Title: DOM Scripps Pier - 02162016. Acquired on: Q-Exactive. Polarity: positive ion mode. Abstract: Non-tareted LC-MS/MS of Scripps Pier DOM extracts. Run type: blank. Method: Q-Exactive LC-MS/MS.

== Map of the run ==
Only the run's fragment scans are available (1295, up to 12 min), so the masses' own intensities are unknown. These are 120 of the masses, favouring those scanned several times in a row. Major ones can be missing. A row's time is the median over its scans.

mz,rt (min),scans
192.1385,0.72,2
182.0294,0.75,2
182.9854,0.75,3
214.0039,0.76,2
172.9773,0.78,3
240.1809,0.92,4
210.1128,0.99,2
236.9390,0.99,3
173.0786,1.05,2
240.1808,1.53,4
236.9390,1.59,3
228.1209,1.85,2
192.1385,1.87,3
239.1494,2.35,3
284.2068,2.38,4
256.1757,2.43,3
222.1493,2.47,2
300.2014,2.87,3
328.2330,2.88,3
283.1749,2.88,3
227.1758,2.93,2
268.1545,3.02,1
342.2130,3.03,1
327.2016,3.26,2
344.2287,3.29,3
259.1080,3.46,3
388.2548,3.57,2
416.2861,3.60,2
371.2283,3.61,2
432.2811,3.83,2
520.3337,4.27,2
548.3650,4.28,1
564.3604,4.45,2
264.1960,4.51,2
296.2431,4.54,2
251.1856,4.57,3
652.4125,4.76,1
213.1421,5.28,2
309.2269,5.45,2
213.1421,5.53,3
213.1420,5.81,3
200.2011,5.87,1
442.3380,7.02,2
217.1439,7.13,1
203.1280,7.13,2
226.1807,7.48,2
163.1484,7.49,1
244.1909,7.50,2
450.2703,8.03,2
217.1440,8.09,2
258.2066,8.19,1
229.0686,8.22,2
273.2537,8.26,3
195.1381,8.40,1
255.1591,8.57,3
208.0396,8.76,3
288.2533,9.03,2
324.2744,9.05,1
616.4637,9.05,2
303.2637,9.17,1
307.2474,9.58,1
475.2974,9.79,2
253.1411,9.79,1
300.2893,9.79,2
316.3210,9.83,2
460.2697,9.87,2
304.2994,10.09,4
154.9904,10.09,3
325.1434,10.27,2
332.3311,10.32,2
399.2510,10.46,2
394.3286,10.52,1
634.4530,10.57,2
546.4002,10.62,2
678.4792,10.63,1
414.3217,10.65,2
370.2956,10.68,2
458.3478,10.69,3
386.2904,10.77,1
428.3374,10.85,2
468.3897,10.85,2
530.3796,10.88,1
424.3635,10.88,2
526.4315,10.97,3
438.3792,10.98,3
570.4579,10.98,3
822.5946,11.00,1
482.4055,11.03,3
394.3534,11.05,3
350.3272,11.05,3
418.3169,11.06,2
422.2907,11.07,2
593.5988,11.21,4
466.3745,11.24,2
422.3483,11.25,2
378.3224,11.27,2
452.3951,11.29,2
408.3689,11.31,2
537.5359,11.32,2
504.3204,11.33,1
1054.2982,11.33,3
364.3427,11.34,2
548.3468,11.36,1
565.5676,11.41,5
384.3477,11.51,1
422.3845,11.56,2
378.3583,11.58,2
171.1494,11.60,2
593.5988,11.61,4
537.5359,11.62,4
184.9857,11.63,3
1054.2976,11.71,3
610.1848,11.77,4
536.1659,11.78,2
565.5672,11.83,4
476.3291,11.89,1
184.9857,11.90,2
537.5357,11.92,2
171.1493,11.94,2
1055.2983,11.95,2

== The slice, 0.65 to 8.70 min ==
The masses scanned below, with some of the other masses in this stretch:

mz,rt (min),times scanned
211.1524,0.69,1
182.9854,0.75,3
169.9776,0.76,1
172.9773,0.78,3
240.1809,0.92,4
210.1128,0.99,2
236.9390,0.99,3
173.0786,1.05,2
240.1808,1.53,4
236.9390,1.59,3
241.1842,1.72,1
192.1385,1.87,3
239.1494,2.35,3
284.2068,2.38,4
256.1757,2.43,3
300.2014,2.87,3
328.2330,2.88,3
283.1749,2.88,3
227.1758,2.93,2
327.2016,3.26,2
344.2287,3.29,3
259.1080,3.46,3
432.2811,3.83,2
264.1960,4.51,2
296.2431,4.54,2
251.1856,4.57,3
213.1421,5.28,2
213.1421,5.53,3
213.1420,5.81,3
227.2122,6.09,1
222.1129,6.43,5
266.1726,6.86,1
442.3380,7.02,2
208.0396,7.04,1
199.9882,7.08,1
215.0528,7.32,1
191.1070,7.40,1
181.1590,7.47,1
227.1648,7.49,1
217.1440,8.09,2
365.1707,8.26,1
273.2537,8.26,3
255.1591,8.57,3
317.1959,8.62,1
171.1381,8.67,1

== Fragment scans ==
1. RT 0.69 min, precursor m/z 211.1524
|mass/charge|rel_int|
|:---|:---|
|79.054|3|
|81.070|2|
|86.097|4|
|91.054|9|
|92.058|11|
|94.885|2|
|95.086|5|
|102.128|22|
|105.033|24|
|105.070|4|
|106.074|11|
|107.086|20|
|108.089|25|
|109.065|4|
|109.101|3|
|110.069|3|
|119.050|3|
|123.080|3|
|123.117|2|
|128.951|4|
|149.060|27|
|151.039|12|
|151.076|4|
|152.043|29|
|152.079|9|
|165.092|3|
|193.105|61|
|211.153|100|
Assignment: The ion is C12H20NO2+. What was isolated is the M+1 isotope of that ion.

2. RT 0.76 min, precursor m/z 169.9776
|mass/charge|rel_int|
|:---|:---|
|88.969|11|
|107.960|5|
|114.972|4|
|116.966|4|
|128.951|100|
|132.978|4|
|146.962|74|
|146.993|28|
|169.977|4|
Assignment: Likely inorganic or metal-containing ion. Confidence 0.80.

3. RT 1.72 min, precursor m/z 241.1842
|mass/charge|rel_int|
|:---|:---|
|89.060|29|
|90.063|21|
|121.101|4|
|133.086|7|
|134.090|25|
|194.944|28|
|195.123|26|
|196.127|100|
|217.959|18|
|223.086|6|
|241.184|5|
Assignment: The ion is C10H26NO5+. What was isolated is the M+1 isotope of that ion.

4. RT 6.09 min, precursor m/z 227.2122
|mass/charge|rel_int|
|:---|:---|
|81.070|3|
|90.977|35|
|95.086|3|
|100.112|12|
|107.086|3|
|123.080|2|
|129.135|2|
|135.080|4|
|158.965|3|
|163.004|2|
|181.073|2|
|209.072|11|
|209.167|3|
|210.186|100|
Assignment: Tentative composition C13H27N2O+. Confidence 0.79.
Fragment ions:
- m/z 100.112 C6H14N+
- m/z 210.186 C13H24NO+

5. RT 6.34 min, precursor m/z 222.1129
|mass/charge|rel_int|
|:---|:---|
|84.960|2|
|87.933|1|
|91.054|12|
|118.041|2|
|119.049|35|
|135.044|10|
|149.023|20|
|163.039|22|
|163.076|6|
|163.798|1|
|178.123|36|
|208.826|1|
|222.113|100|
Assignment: Tentative composition C12H16NO3+. Confidence 0.69.
Fragment ions:
- m/z 91.054 C7H7+
- m/z 119.049 C8H7O+
- m/z 135.044 C8H7O2+
- m/z 149.023 C8H5O3+
- m/z 163.039 C9H7O3+
- m/z 163.076 C10H11O2+
- m/z 178.123 C11H16NO+
- m/z 222.113 C12H16NO3+ precursor

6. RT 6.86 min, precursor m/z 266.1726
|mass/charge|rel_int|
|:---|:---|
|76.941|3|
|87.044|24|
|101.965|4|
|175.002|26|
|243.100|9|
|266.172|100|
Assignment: Tentative composition C13H25NNaO3+. Another ion of the same compound would help confirm this.

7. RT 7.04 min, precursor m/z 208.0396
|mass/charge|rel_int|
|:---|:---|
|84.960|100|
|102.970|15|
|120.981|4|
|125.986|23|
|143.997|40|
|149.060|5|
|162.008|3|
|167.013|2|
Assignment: Reads as calcium adduct ion (CaC7H10N3O2+). Confidence 0.80.

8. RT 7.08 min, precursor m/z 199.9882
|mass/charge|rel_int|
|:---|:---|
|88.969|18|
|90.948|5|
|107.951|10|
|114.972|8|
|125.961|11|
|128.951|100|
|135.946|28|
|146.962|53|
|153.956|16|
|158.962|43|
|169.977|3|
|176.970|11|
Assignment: Likely inorganic or metal-containing ion. Confidence 0.80.

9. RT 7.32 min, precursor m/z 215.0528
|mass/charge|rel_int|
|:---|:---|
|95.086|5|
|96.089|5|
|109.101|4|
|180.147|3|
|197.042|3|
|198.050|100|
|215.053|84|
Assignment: Tentative composition C13H11OS+. Confidence 0.75.
Candidates for C13H10OS [M+H]+, with the chance of each:
- 22% 9H-thioxanthene 10-oxide, O=S1c2ccccc2Cc2ccccc21
- 4% 1-methyldibenzothiophene 5-oxide, Cc1cccc2c1-c1ccccc1S2=O
- 74% none of these
Fragment ions:
- m/z 198.050 C13H10S+•
- m/z 215.053 C13H11OS+ precursor

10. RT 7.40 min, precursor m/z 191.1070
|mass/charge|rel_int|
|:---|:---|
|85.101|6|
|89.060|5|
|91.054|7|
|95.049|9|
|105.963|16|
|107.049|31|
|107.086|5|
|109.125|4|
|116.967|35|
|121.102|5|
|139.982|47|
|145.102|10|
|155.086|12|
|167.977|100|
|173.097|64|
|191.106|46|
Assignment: The ion is C12H15O2+. A better scan would help confirm this. Much of the strong signal is not assigned to this ion.

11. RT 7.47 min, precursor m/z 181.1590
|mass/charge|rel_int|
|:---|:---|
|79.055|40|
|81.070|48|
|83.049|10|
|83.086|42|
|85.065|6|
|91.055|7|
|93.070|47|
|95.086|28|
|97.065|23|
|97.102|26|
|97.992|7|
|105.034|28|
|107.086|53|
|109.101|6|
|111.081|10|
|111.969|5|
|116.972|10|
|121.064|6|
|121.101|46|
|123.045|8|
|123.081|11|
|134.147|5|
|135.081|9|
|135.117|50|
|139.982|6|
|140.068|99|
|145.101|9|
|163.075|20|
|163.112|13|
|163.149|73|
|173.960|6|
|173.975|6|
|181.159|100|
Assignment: The ion is C12H21O+. Confidence 1.00.
Fragment ions:
- m/z 79.055 C6H7+
- m/z 81.070 C6H9+
- m/z 83.049 C5H7O+
- m/z 83.086 C6H11+
- m/z 85.065 C5H9O+
- m/z 91.055 C7H7+
- m/z 93.070 C7H9+
- m/z 95.086 C7H11+
- m/z 97.065 C6H9O+
- m/z 97.102 C7H13+
- m/z 107.086 C8H11+
- m/z 109.101 C8H13+
- m/z 111.081 C7H11O+
- m/z 121.101 C9H13+
- m/z 123.081 C8H11O+
- m/z 135.117 C10H15+
- m/z 163.149 C12H19+
- m/z 181.159 C12H21O+ precursor

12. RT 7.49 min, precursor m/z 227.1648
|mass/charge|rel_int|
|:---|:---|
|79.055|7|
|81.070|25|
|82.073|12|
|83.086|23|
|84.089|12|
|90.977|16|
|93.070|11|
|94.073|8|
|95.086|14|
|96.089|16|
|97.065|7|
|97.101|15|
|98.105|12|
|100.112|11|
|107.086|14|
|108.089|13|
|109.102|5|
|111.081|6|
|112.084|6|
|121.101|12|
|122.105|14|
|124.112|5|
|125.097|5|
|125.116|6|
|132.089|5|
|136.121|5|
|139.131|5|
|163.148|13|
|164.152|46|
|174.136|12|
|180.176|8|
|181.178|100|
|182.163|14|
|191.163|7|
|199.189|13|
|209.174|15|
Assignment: C13H23O3+; most likely C13H22O3 as [M+H]+. No structure assigned.

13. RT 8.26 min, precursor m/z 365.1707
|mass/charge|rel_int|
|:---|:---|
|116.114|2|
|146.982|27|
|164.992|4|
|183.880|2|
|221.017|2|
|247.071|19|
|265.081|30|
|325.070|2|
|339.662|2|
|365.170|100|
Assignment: [M+Na]+ of C14H31O7P, probably bis(2-butoxyethyl) 2-hydroxyethyl phosphate, CCCCOCCOP(=O)(OCCO)OCCOCCCC. Confidence 0.73. Likely class: Organic phosphoric acids and derivatives.
Candidates for C14H31O7P [M+Na]+, with the chance of each:
- 73% bis(2-butoxyethyl) 2-hydroxyethyl phosphate, CCCCOCCOP(=O)(OCCO)OCCOCCCC
- 27% none of these
Fragment ions:
- m/z 146.982 C2H5NaO4P+
- m/z 164.992 C2H7NaO5P+
- m/z 247.071 C8H17NaO5P+
- m/z 265.081 C8H19NaO6P+
- m/z 365.170 C14H31NaO7P+ precursor

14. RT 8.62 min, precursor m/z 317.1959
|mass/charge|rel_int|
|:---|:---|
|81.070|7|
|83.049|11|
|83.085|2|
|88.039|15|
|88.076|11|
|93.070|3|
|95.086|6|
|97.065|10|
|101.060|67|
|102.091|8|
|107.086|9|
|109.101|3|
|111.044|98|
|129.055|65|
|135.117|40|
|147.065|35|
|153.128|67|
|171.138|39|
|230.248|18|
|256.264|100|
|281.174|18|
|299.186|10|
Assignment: C16H29O6+; most likely C16H28O6 as [M+H]+. No structure assigned. Confidence 0.86.
Candidates for C16H28O6 [M+H]+, with the chance of each:
- 13% O=C(O)CCCCCCCCCOC(=O)CCCCC(=O)O (in silico)
- 87% none of these
Fragment ions:
- m/z 81.070 C6H9+
- m/z 83.049 C5H7O+
- m/z 95.086 C7H11+
- m/z 97.065 C6H9O+
- m/z 101.060 C5H9O2+
- m/z 107.086 C8H11+
- m/z 111.044 C6H7O2+
- m/z 129.055 C6H9O3+
- m/z 135.117 C10H15+
- m/z 147.065 C6H11O4+
- m/z 153.128 C10H17O+
- m/z 171.138 C10H19O2+
- m/z 281.174 C16H25O4+
- m/z 299.186 C16H27O5+

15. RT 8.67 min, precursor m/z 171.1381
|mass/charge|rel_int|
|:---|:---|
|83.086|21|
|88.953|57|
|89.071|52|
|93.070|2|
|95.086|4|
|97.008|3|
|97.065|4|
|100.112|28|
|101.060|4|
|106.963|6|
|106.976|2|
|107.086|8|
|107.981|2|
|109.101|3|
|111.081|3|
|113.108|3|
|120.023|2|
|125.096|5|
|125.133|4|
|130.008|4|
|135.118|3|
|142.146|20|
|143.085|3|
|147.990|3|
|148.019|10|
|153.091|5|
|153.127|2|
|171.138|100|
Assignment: C10H19O2+; most likely C10H18O2 as [M+H]+. No structure assigned.

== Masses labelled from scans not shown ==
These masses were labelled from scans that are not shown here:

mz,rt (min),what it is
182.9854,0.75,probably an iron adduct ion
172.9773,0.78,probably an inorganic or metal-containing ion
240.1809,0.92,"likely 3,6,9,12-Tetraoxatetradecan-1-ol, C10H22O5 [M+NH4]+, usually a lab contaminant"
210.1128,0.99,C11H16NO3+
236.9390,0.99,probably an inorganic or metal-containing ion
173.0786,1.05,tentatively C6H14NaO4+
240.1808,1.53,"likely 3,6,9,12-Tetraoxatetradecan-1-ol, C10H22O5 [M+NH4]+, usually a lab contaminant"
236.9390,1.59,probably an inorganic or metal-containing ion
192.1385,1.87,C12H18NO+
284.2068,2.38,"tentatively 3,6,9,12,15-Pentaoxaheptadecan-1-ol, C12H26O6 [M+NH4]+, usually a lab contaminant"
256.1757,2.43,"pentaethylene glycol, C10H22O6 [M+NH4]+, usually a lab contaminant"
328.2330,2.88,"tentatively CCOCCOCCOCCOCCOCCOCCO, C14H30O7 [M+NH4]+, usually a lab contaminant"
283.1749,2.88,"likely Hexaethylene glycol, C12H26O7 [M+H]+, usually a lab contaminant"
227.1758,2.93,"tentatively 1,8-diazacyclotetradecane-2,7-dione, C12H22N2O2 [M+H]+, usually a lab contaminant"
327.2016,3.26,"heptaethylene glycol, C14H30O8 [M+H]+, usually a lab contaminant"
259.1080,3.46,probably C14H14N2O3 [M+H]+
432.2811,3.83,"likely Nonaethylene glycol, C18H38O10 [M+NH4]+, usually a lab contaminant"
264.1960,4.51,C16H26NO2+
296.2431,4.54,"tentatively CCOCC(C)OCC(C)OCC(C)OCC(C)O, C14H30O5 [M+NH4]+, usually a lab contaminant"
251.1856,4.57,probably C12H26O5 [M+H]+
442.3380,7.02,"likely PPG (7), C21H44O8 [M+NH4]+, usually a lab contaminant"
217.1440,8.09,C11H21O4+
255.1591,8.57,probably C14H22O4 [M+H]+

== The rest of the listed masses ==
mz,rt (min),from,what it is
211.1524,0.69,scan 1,perhaps an isotope peak of C12H20NO2+
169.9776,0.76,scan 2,probably an inorganic or metal-containing ion
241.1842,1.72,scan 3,perhaps an isotope peak of C10H26NO5+
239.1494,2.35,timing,"probably [M+H]+ of the molecule that gives 256.1757 (pentaethylene glycol), usually a lab contaminant"
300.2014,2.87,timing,"probably [M+NH4]+ of the molecule that gives 283.1749 (likely Hexaethylene glycol), usually a lab contaminant"
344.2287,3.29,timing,"probably [M+NH4]+ of the molecule that gives 327.2016 (heptaethylene glycol), usually a lab contaminant"
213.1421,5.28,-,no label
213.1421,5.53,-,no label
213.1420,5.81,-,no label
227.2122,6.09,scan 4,tentatively C13H27N2O+
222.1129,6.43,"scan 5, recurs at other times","tentatively C12H16NO3+ (perhaps background, or a peak's tail)"
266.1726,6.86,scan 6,tentatively C13H25NNaO3+
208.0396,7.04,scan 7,probably a calcium adduct ion
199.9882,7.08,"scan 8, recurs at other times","probably an inorganic or metal-containing ion (perhaps background, or a peak's tail)"
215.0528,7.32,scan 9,tentatively C13H11OS+
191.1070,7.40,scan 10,probably C12H15O2+ (the spectrum may be mixed)
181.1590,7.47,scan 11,C12H21O+
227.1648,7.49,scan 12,probably C13H22O3 [M+H]+
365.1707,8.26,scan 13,"likely bis(2-butoxyethyl) 2-hydroxyethyl phosphate, C14H31O7P [M+Na]+, usually a lab contaminant"
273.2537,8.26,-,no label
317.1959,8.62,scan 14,probably C16H28O6 [M+H]+
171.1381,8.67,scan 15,probably C10H18O2 [M+H]+

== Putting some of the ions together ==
- At 2.43 min, 2 masses probably come from one molecule, pentaethylene glycol (C10H22O6), usually a lab contaminant: 256.1757 [M+NH4]+ and 239.1494 [M+H]+.
- At 2.88 min, 2 masses probably come from one molecule, likely Hexaethylene glycol (C12H26O7), usually a lab contaminant: 283.1749 [M+H]+ and 300.2014 [M+NH4]+.
- At 3.26 min, 2 masses probably come from one molecule, heptaethylene glycol (C14H30O8), usually a lab contaminant: 327.2016 [M+H]+ and 344.2287 [M+NH4]+.